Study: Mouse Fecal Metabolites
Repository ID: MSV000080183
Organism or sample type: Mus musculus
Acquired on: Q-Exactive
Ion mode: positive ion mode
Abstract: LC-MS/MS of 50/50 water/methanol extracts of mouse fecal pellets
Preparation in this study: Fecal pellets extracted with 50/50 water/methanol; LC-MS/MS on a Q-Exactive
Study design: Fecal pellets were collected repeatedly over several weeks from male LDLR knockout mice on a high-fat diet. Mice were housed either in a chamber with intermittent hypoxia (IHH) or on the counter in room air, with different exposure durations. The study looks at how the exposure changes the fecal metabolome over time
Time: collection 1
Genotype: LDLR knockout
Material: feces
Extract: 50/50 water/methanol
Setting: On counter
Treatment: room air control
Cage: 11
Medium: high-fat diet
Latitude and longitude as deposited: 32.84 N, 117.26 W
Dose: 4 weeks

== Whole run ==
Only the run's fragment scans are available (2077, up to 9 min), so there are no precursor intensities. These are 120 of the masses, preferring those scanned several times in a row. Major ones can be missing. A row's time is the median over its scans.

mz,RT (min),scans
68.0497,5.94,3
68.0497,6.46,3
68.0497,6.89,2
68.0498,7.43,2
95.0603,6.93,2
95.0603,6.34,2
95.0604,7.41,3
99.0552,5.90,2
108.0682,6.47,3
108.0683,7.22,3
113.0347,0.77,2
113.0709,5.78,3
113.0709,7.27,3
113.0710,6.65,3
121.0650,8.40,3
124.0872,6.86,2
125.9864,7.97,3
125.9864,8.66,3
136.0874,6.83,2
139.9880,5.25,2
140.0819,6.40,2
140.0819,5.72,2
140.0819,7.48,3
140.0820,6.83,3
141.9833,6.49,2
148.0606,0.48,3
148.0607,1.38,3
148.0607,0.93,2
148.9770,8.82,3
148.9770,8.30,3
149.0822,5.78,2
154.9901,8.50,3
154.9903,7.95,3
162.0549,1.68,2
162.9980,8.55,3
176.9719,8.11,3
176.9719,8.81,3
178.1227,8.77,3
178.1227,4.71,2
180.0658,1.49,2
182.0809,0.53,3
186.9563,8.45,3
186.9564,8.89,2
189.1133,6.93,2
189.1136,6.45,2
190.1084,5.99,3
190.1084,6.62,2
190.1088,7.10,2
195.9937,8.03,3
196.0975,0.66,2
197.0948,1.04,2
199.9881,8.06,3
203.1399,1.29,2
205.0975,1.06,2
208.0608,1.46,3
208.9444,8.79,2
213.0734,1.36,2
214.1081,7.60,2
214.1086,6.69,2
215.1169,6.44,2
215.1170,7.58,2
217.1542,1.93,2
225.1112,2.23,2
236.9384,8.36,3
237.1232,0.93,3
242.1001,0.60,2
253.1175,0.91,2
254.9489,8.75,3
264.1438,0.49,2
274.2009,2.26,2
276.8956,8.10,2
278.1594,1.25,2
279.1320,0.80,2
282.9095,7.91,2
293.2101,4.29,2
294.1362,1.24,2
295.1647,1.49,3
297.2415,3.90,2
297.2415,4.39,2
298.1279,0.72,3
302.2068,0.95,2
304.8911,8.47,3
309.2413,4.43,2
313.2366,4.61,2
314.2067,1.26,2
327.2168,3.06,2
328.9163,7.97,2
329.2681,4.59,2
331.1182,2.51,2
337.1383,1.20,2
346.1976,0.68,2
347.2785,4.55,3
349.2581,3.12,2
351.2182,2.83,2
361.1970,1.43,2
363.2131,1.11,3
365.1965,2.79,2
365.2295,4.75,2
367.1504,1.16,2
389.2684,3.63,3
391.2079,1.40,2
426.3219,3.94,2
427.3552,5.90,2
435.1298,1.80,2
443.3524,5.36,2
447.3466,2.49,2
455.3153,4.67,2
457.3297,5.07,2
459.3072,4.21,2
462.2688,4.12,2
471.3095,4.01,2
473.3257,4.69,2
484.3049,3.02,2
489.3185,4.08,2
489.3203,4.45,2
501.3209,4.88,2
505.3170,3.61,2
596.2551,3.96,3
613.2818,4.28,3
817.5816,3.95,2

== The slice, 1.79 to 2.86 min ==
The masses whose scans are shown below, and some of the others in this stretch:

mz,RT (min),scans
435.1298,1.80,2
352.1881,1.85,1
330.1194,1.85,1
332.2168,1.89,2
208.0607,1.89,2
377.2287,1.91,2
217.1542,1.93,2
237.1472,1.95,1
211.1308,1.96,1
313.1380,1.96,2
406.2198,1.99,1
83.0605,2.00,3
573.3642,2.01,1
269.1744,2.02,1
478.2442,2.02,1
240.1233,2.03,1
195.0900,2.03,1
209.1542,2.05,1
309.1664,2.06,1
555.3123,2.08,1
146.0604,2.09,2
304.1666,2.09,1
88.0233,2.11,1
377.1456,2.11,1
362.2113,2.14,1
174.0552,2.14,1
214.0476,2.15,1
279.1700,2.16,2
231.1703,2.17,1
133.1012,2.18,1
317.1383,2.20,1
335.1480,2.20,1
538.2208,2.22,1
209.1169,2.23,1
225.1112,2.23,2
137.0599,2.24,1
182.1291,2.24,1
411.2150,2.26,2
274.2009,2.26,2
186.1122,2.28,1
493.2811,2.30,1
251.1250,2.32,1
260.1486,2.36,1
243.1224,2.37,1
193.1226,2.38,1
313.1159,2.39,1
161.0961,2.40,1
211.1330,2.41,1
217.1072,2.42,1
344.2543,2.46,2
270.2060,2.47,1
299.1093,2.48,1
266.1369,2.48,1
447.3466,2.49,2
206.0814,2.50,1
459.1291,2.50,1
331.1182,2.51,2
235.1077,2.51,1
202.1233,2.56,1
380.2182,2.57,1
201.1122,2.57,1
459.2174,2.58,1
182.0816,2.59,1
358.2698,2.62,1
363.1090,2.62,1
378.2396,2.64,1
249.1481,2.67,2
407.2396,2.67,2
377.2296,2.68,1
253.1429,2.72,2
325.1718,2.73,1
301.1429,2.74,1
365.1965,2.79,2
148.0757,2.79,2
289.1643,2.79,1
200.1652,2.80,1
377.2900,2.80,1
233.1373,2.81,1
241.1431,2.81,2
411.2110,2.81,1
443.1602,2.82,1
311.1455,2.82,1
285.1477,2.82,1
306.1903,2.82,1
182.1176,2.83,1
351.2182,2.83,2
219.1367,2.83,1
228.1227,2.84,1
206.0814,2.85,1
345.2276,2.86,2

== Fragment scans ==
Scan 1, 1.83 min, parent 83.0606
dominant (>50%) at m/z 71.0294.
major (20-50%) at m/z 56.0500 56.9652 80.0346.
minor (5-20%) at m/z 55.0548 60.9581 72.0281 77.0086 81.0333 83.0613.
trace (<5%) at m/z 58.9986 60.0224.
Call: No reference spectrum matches. Formula: undetermined. Precursor loses HCN to 56.0500. Low-mass fragments fit 56.0500 C3H6N+, 55.0548 C4H7+.

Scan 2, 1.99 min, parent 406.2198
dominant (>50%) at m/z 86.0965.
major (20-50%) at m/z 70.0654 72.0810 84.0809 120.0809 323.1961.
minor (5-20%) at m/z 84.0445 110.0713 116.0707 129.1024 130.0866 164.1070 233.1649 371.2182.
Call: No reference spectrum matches. Formula: undetermined. Low-mass fragments fit 120.0809 C8H10N+, 116.0707 C5H10NO2+, 86.0965 C5H12N+, 84.0809 C5H10N+, 84.0445 C4H6NO+, 72.0810 C4H10N+, 70.0654 C4H8N+.

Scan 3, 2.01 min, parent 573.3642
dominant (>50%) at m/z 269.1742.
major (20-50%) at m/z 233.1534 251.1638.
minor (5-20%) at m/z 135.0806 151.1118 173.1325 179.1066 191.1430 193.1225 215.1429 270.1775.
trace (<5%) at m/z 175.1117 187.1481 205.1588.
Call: Composition C30H53O10+; not identified further. Confidence 0.95.
Peak formulas, by exact mass: 135.0806: C9H11O+; 151.1118: C10H15O+; 173.1325: C13H17+; 175.1117: C12H15O+; 179.1066: C11H15O2+; 187.1481: C14H19+; 191.1430: C13H19O+; 193.1225: C12H17O2+; 205.1588: C14H21O+; 215.1429: C15H19O+; 233.1534: C15H21O2+; 251.1638: C15H23O3+; 269.1742: C15H25O4+

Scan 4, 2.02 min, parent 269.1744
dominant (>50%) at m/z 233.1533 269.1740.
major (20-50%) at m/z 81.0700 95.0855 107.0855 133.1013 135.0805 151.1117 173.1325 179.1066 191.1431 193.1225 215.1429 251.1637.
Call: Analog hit: Dihydroartemisinin | CC1CCC2C(C)C(O)OC3OC4(C)CCC1C32OO4 | [M+H-H2O]+ | delta +2.0157 | +H2. (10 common, 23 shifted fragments) Ion formula C15H25O4+. Treat the relationship as a lead only.
Peak formulas, by exact mass: 81.0700: C6H9+; 95.0855: C7H11+; 107.0855: C8H11+; 133.1013: C10H13+; 135.0805: C9H11O+; 151.1117: C10H15O+; 173.1325: C13H17+; 191.1431: C13H19O+ loss of C2H6O3; 193.1225: C12H17O2+ loss of C3H8O2; 215.1429: C15H19O+ loss of 3 H2O; 233.1533: C15H21O2+ loss of 2 H2O; 251.1637: C15H23O3+ loss of H2O; 269.1740: precursor

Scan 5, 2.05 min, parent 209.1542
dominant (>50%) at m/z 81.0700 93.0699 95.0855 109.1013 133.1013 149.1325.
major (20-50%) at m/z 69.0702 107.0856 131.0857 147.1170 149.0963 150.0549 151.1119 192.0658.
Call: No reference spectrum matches. Formula: undetermined. Precursor loses C2H4O2 to 149.1325. Low-mass fragments fit 149.1325 C11H17+, 147.1170 C11H15+, 133.1013 C10H13+, 109.1013 C8H13+, 107.0856 C8H11+, 95.0855 C7H11+, 93.0699 C7H9+, 81.0700 C6H9+, 69.0702 C5H9+.

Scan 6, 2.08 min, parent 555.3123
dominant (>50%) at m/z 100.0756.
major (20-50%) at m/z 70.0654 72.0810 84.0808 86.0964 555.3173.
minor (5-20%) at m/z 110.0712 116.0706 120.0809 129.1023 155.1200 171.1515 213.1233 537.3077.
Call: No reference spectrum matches. Formula: undetermined. Low-mass fragments fit 120.0809 C8H10N+, 116.0706 C5H10NO2+, 86.0964 C5H12N+, 84.0808 C5H10N+, 72.0810 C4H10N+, 70.0654 C4H8N+.

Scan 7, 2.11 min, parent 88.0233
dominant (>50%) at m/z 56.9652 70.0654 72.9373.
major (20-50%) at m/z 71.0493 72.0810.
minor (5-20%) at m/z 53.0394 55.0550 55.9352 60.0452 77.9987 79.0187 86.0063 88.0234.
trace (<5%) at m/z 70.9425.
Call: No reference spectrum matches. Formula: undetermined.

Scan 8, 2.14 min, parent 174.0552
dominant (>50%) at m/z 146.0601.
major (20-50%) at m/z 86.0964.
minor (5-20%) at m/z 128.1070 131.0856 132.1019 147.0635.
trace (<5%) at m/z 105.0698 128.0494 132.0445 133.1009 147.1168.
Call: Composition C10H8NO2+; not identified further. Confidence 0.99.
Chance of each structure: N-Phenylmaleimide, O=C1C=CC(=O)N1c1ccccc1 as [M+H]+ (9%); (2-oxo-2,3-dihydro-1H-indol-3-yl)acetic acid, O=C(O)CC1C(O)=Nc2ccccc21 as [M+H-H2O]+ (6%); other (85%)
Peak formulas, by exact mass: 146.0601: C9H8NO+ loss of CO

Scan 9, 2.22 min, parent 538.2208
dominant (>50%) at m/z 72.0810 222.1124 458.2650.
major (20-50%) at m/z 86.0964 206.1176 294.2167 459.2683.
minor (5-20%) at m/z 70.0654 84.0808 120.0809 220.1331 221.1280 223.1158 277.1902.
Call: C25H36N3O8S+; most likely C25H35N3O8S as [M+H]+. No structure assigned. Confidence 0.92.
Peak formulas, by exact mass: 70.0654: C4H8N+; 72.0810: C4H10N+; 84.0808: C5H10N+; 86.0964: C5H12N+; 120.0809: C8H10N+; 206.1176: C12H16NO2+; 220.1331: C13H18NO2+; 221.1280: C12H17N2O2+; 222.1124: C12H16NO3+; 277.1902: C16H25N2O2+; 294.2167: C16H28N3O2+; 458.2650: C25H36N3O5+ loss of SO3

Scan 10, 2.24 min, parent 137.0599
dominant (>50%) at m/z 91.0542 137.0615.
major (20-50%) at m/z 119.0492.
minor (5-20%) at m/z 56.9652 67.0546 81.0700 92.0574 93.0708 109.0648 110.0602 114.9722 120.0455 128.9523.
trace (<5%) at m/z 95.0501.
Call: Formula C8H8O2, ion [M+H]+. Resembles Phenylacetic acid (O=C(O)Cc1ccccc1) but not peak for peak; possibly an isomer.
Peak formulas, by exact mass: 67.0546: C5H7+ loss of C3H2O2; 81.0700: C6H9+ loss of C2O2; 91.0542: C7H7+ loss of CH2O2; 93.0708: C7H9+ loss of CO2; 95.0501: C6H7O+ loss of C2H2O; 109.0648: C7H9O+ loss of CO; 119.0492: C8H7O+ loss of H2O

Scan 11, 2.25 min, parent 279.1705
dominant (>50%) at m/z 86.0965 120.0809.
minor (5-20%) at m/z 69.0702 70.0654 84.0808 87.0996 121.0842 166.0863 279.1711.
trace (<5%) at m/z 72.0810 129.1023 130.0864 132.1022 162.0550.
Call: H-Leu-Phe-OH, C15H22N2O3, [M+H]+, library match (level 2). SMILES CC(C)CC(N)C(=O)NC(Cc1ccccc1)C(=O)O No standard was run, so an isomer is possible.
Peak formulas, by exact mass: 69.0702: C5H9+; 70.0654: C4H8N+; 72.0810: C4H10N+; 84.0808: C5H10N+; 86.0965: C5H12N+; 120.0809: C8H10N+; 129.1023: C6H13N2O+; 130.0864: C6H12NO2+; 132.1022: C6H14NO2+; 166.0863: C9H12NO2+; 279.1711: precursor

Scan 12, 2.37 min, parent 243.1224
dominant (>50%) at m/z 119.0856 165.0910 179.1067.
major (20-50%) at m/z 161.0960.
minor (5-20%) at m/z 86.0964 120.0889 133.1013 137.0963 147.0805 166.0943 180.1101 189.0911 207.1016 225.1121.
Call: C12H19O5+; most likely C12H18O5 as [M+H]+. No structure assigned. Confidence 0.96.
Chance of each structure for C12H18O5 [M+H]+: O=C(O)CCC12CCCCC1(O)OC(=O)CC2 (10%); O=C(O)CCC1(CCC(=O)O)CCCCC1=O (9%); O=C(O)CCCCC1C(=O)CCC1CC(=O)O (in silico) (7%); CC1CCC(CC(=O)O)C(CCC(=O)O)C1=O (5%); 3-[3-(2-carboxyethyl)-2-oxocyclohexyl]propanoic acid, O=C(O)CCC1CCCC(CCC(=O)O)C1=O (4%); other (65%)
Peak formulas, by exact mass: 119.0856: C9H11+; 133.1013: C10H13+; 137.0963: C9H13O+; 147.0805: C10H11O+; 161.0960: C11H13O+; 165.0910: C10H13O2+ loss of C2H6O3; 179.1067: C11H15O2+ loss of CH2O2 + H2O; 189.0911: C12H13O2+ loss of 3 H2O; 207.1016: C12H15O3+ loss of 2 H2O; 225.1121: C12H17O4+ loss of H2O

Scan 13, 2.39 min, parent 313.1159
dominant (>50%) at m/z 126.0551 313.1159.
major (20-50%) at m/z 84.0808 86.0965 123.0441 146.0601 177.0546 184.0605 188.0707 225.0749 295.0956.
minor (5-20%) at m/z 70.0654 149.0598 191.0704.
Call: C17H17N2O4+; most likely C17H16N2O4 as [M+H]+. No structure assigned. Confidence 0.92.
Chance of each structure for C17H16N2O4 [M+H]+: Calipyridone C, Cc1cc(O)cc(=O)n1C(Cc1c[nH]c2ccccc12)C(=O)O (50%); 2-(2,6-dihydroxyanilino)-3-(1H-indol-3-yl)propanoic acid, O=C(O)C(Cc1c[nH]c2ccccc12)Nc1c(O)cccc1O (3%); other (47%)
Peak formulas, by exact mass: 70.0654: C4H8N+; 84.0808: C5H10N+; 123.0441: C7H7O2+; 126.0551: C6H8NO2+; 146.0601: C9H8NO+; 149.0598: C9H9O2+; 177.0546: C10H9O3+; 184.0605: C8H10NO4+; 188.0707: C11H10NO2+; 191.0704: C11H11O3+; 313.1159: precursor

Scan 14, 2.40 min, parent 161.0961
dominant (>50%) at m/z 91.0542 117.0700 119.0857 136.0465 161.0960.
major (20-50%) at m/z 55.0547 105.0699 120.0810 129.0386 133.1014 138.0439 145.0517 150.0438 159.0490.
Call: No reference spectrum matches. Formula: undetermined. Precursor loses CO to 133.1014, C2H2O to 119.0857. Low-mass fragments fit 133.1014 C10H13+, 120.0810 C8H10N+, 119.0857 C9H11+, 117.0700 C9H9+, 105.0699 C8H9+, 91.0542 C7H7+, 55.0547 C4H7+.

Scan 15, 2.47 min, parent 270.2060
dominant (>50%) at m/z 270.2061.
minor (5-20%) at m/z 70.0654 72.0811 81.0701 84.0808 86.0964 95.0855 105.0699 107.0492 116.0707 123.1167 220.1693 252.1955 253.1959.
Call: Composition C15H28NO3+; not identified further. Confidence 0.99.
Peak formulas, by exact mass: 70.0654: C4H8N+; 72.0811: C4H10N+; 81.0701: C6H9+; 84.0808: C5H10N+; 86.0964: C5H12N+; 95.0855: C7H11+; 105.0699: C8H9+; 107.0492: C7H7O+; 116.0707: C5H10NO2+; 123.1167: C9H15+; 220.1693: C14H22NO+; 252.1955: C15H26NO2+ loss of H2O; 270.2061: precursor

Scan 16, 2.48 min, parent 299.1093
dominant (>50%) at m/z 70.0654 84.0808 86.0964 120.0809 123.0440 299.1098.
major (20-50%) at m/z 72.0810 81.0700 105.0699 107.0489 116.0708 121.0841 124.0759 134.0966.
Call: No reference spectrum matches. Formula: undetermined. Low-mass fragments fit 134.0966 C9H12N+, 120.0809 C8H10N+, 116.0708 C5H10NO2+, 105.0699 C8H9+, 86.0964 C5H12N+, 84.0808 C5H10N+, 81.0700 C6H9+, 72.0810 C4H10N+, 70.0654 C4H8N+.

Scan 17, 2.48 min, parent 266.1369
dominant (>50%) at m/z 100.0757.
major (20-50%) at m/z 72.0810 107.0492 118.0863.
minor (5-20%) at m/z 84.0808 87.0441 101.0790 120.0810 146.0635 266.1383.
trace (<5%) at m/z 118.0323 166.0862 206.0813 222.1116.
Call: Composition C14H20NO4+; not identified further. Confidence 1.00.
Peak formulas, by exact mass: 72.0810: C4H10N+; 84.0808: C5H10N+; 87.0441: C4H7O2+; 100.0757: C5H10NO+; 107.0492: C7H7O+; 118.0863: C5H12NO2+; 120.0810: C8H10N+; 166.0862: C9H12NO2+; 206.0813: C11H12NO3+ loss of C3H8O; 222.1116: C12H16NO3+ loss of C2H4O; 266.1383: precursor

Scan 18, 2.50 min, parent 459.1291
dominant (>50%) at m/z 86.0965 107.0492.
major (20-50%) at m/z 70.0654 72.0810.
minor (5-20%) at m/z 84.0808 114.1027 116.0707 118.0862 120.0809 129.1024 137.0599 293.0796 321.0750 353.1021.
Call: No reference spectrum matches. Formula: undetermined. Low-mass fragments fit 120.0809 C8H10N+, 118.0862 C5H12NO2+, 116.0707 C5H10NO2+, 86.0965 C5H12N+, 84.0808 C5H10N+, 72.0810 C4H10N+, 70.0654 C4H8N+.

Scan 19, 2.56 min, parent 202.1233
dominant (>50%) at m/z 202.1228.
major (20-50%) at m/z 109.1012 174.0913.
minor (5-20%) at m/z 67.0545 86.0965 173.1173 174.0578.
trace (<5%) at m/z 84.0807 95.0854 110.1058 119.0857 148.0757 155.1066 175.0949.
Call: Composition C13H16NO+; not identified further. Confidence 0.92.
Peak formulas, by exact mass: 67.0545: C5H7+; 84.0807: C5H10N+; 86.0965: C5H12N+; 95.0854: C7H11+; 109.1012: C8H13+ loss of C5H3NO; 119.0857: C9H11+ loss of C4H5NO; 148.0757: C9H10NO+ loss of C4H6; 174.0913: C11H12NO+ loss of C2H4; 202.1228: precursor

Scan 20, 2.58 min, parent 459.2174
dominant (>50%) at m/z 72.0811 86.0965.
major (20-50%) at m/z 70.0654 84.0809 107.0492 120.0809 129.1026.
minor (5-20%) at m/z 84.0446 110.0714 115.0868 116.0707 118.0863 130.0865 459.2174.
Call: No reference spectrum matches. Tentative formulas, best first: C17H35N2O12+, score 0.15. Low-mass fragments fit 120.0809 C8H10N+, 118.0863 C5H12NO2+, 116.0707 C5H10NO2+, 115.0868 C5H11N2O+, 86.0965 C5H12N+, 84.0809 C5H10N+, 84.0446 C4H6NO+, 72.0811 C4H10N+, 70.0654 C4H8N+.

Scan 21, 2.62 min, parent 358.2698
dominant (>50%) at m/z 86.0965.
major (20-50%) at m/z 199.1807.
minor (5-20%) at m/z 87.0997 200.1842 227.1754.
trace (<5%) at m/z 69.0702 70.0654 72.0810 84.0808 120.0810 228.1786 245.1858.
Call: C18H36N3O4+; most likely C18H35N3O4 as [M+H]+. No structure assigned. Confidence 0.98.
Chance of each structure for C18H35N3O4 [M+H]+: Leu-leu-leu, CC(C)CC(N)C(=O)NC(CC(C)C)C(=O)NC(CC(C)C)C(=O)O (15%); Ile-Ile-Ile, CCC(C)C(N)C(=O)NC(C(=O)NC(C(=O)O)C(C)CC)C(C)CC (4%); other (81%)
Peak formulas, by exact mass: 84.0808: C5H10N+; 86.0965: C5H12N+; 199.1807: C11H23N2O+; 227.1754: C12H23N2O2+; 245.1858: C12H25N2O3+

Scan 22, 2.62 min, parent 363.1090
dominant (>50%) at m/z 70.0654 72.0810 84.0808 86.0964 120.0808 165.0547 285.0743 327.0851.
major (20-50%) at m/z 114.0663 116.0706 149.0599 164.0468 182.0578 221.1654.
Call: Probably not a sample metabolite as such: calcium adduct ion, CaC12H23N2O8+. Confidence 0.51.

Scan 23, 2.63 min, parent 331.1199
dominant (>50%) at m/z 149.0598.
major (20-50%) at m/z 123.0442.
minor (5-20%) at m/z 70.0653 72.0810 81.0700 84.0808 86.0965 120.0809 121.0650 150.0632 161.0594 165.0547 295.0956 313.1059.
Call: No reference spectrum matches. Tentative formulas, best first: C19H15N4O2+, score 0.11. Low-mass fragments fit 120.0809 C8H10N+, 86.0965 C5H12N+, 84.0808 C5H10N+, 81.0700 C6H9+, 72.0810 C4H10N+, 70.0653 C4H8N+.

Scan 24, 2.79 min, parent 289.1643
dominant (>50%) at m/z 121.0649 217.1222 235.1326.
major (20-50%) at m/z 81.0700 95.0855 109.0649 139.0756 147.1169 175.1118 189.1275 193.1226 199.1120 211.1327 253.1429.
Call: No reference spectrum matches. Formula: undetermined. Precursor loses 2 H2O to 253.1429, 3 H2O to 235.1326. Low-mass fragments fit 147.1169 C11H15+, 95.0855 C7H11+, 81.0700 C6H9+.

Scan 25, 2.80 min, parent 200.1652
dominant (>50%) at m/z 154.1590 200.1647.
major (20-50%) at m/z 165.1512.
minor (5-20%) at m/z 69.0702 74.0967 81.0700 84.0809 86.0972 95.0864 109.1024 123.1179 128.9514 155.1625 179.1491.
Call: C11H22NO2+; most likely C11H21NO2 as [M+H]+. No structure assigned. Confidence 0.94. Class: Carboxylic acids and derivatives.
Peak formulas, by exact mass: 69.0702: C5H9+; 74.0967: C4H12N+; 81.0700: C6H9+; 84.0809: C5H10N+; 86.0972: C5H12N+; 95.0864: C7H11+; 109.1024: C8H13+ loss of C3H9NO2; 123.1179: C9H15+ loss of C2H7NO2; 154.1590: C10H20N+ loss of CH2O2; 200.1647: precursor

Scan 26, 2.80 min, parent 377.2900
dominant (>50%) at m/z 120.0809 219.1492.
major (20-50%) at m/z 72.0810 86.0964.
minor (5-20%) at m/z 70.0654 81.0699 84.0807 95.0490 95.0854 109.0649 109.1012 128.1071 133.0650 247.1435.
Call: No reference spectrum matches. Tentative formulas, best first: C21H37N4O2+, score 0.13. Low-mass fragments fit 120.0809 C8H10N+, 109.1012 C8H13+, 95.0854 C7H11+, 86.0964 C5H12N+, 84.0807 C5H10N+, 81.0699 C6H9+, 72.0810 C4H10N+, 70.0654 C4H8N+.

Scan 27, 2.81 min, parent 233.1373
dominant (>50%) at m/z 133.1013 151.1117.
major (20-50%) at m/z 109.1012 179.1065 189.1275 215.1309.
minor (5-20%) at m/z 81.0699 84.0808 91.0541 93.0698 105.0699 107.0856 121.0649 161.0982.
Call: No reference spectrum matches. Formula: undetermined. Precursor loses 3 H2O to 179.1065. Low-mass fragments fit 133.1013 C10H13+, 109.1012 C8H13+, 107.0856 C8H11+, 105.0699 C8H9+, 93.0698 C7H9+, 91.0541 C7H7+, 84.0808 C5H10N+, 81.0699 C6H9+.

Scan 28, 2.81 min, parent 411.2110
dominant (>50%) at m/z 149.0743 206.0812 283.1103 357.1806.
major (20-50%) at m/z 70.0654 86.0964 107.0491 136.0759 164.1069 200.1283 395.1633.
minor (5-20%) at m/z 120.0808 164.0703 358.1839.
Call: C20H31N2O7+; most likely C20H30N2O7 as [M+H]+. No structure assigned. A better scan would help confirm this. Confidence 0.73.
Peak formulas, by exact mass: 70.0654: C4H8N+; 86.0964: C5H12N+; 107.0491: C7H7O+; 120.0808: C8H10N+; 136.0759: C8H10NO+; 164.0703: C9H10NO2+; 164.1069: C10H14NO+; 200.1283: C10H18NO3+; 206.0812: C11H12NO3+; 357.1806: C20H25N2O4+ loss of 3 H2O

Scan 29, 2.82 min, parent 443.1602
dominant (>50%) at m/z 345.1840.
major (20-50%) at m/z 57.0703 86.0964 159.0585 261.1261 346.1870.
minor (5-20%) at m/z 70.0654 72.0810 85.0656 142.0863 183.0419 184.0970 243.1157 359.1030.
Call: C16H32N2O8PS+; most likely C16H31N2O8PS as [M+H]+. No structure assigned. Confidence 0.91. Class: Carboxylic acids and derivatives.
Peak formulas, by exact mass: 57.0703: C4H9+; 70.0654: C4H8N+; 72.0810: C4H10N+; 85.0656: C5H9O+; 86.0964: C5H12N+; 142.0863: C7H12NO2+; 159.0585: C6H11N2OS+; 184.0970: C9H14NO3+; 345.1840: C16H29N2O4S+ loss of H3PO4; 359.1030: C11H24N2O7PS+ loss of C5H8O

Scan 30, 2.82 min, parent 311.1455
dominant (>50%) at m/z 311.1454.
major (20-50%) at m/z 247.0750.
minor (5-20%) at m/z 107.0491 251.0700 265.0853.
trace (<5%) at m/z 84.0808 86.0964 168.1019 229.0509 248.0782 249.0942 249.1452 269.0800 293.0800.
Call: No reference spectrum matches. Formula: undetermined. Low-mass fragments fit 86.0964 C5H12N+, 84.0808 C5H10N+.

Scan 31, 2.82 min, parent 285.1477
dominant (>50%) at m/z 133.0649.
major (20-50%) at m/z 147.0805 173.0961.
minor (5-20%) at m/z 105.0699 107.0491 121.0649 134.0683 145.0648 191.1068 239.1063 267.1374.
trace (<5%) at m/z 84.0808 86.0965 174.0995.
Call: C18H21O3+; most likely C18H20O3 as [M+H]+. No structure assigned. Confidence 0.85.
Chance of each structure: CC1c2cc(CCCO)ccc2OC1c1ccc(O)cc1 as [M+H]+ (7%); Enterodiol, OCC(Cc1cccc(O)c1)C(CO)Cc1cccc(O)c1 as [M+H-H2O]+ (5%); other (88%)
Peak formulas, by exact mass: 105.0699: C8H9+; 107.0491: C7H7O+; 121.0649: C8H9O+; 133.0649: C9H9O+; 145.0648: C10H9O+; 147.0805: C10H11O+; 173.0961: C12H13O+; 191.1068: C12H15O2+ loss of C6H6O; 239.1063: C16H15O2+ loss of C2H6O; 267.1374: C18H19O2+ loss of H2O

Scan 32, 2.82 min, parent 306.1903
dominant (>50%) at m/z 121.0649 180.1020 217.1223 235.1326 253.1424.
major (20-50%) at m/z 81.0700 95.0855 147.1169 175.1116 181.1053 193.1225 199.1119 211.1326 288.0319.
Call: C14H28NO6+; most likely C14H24O6 as [M+NH4]+. No structure assigned. Confidence 0.98.
Chance of each structure for C14H24O6 [M+NH4]+: 3,10-dihydroxy-4,9-dimethyldodec-6-enedioic acid, CC(CC=CCC(C)C(O)CC(=O)O)C(O)CC(=O)O (29%); other (71%)
Peak formulas, by exact mass: 81.0700: C6H9+; 95.0855: C7H11+; 121.0649: C8H9O+; 147.1169: C11H15+; 175.1116: C12H15O+; 193.1225: C12H17O2+; 211.1326: C12H19O3+; 217.1223: C14H17O2+; 235.1326: C14H19O3+; 253.1424: C14H21O4+ loss of 2 H2O + NH3

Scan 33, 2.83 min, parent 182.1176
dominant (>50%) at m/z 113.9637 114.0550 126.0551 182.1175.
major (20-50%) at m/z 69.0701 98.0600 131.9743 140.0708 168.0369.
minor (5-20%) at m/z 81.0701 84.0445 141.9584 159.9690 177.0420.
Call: C10H16NO2+; most likely C10H15NO2 as [M+H]+. No structure assigned. Confidence 0.90.
Peak formulas, by exact mass: 69.0701: C5H9+; 81.0701: C6H9+; 84.0445: C4H6NO+ loss of C6H10O; 98.0600: C5H8NO+ loss of C5H8O; 114.0550: C5H8NO2+ loss of C5H8; 126.0551: C6H8NO2+ loss of C4H8; 140.0708: C7H10NO2+ loss of C3H6; 182.1175: precursor

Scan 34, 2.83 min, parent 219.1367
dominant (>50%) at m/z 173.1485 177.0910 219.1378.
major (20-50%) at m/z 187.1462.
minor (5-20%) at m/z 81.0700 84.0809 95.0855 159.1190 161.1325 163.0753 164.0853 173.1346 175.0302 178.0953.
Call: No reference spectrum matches. Formula: undetermined. Precursor loses C3H6 to 177.0910, C4H8 to 163.0753. Low-mass fragments fit 161.1325 C12H17+, 95.0855 C7H11+, 84.0809 C5H10N+, 81.0700 C6H9+.

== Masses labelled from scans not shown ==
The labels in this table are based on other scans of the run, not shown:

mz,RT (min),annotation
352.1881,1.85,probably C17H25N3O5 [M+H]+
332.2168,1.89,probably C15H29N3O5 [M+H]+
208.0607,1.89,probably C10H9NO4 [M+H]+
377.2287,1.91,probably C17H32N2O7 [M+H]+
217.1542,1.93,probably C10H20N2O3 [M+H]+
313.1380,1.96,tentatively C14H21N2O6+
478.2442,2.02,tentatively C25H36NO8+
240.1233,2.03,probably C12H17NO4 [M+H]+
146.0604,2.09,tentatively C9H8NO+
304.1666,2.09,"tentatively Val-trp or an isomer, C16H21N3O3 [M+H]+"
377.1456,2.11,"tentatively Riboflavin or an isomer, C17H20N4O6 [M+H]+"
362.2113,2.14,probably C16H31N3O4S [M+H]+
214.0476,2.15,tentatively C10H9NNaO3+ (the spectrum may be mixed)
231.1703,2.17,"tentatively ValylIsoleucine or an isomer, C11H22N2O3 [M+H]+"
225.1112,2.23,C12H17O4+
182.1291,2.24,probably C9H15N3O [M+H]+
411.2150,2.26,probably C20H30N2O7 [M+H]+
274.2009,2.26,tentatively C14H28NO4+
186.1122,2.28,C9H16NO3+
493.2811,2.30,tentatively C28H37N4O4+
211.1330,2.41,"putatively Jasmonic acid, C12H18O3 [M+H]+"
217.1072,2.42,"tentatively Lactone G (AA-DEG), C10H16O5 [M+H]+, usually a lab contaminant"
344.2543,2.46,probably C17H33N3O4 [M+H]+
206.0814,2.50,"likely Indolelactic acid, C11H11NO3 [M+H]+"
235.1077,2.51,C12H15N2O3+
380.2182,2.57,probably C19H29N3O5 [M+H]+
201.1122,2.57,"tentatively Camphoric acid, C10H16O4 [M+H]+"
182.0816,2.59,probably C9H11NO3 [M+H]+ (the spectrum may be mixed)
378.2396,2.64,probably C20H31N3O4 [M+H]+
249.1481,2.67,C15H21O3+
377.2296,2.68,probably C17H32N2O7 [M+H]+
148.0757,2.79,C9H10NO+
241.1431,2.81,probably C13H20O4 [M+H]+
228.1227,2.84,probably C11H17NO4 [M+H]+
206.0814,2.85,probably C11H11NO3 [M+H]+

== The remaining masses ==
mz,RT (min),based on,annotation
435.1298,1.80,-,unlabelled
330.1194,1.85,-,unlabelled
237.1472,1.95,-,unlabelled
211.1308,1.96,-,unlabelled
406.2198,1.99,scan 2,unlabelled
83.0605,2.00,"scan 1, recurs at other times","unlabelled (perhaps background, or a peak's tail)"
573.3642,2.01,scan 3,C30H53O10+
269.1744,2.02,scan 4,C15H25O4+
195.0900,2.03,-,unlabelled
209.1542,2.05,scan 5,unlabelled
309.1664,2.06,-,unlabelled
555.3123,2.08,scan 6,unlabelled
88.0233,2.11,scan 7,unlabelled
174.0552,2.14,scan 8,C10H8NO2+
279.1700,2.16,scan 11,"putatively H-Leu-Phe-OH or an isomer, C15H22N2O3 [M+H]+"
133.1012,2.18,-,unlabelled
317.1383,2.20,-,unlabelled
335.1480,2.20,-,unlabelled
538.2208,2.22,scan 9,probably C25H35N3O8S [M+H]+
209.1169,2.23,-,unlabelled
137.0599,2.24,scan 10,"tentatively Phenylacetic acid or an isomer, C8H8O2 [M+H]+"
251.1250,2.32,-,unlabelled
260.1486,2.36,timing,probably [M+NH4]+ of the molecule that gives 243.1224 (C12H18O5)
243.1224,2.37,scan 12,probably C12H18O5 [M+H]+
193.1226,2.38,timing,probably [M+H-H2O]+ of the molecule that gives 211.1330 (putatively Jasmonic acid)
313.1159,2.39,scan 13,probably C17H16N2O4 [M+H]+
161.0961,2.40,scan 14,unlabelled
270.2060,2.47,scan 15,C15H28NO3+
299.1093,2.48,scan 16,unlabelled
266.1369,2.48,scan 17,C14H20NO4+
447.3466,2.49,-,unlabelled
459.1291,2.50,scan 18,unlabelled
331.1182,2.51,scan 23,unlabelled
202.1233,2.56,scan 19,C13H16NO+
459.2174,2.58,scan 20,unlabelled
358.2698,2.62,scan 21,probably C18H35N3O4 [M+H]+
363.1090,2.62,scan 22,probably a calcium adduct ion
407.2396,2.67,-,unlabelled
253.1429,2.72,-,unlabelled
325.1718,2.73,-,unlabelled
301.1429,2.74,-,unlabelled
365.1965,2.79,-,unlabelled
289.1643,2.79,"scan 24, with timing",probably [M+H]+ of the molecule that gives 306.1903 (C14H24O6)
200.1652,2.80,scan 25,probably C11H21NO2 [M+H]+
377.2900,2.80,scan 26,unlabelled
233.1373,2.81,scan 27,unlabelled
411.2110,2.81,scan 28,probably C20H30N2O7 [M+H]+
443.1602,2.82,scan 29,probably C16H31N2O8PS [M+H]+
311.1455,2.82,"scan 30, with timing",probably [M+Na]+ of the molecule that gives 306.1903 (C14H24O6)
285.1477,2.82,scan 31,probably C18H20O3 [M+H]+
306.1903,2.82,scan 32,probably C14H24O6 [M+NH4]+
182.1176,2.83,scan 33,probably C10H15NO2 [M+H]+
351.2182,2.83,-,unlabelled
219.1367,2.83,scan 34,unlabelled
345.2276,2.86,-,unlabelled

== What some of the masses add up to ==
- At 2.37 min, 2 masses probably come from one molecule, C12H18O5: 243.1224 [M+H]+ and 260.1486 [M+NH4]+.
- At 2.41 min, 2 masses probably come from one molecule, putatively Jasmonic acid (C12H18O3): 211.1330 [M+H]+ and 193.1226 [M+H-H2O]+.
- At 2.82 min, 3 masses probably come from one molecule, C14H24O6: 306.1903 [M+NH4]+, 289.1643 [M+H]+ and 311.1455 [M+Na]+.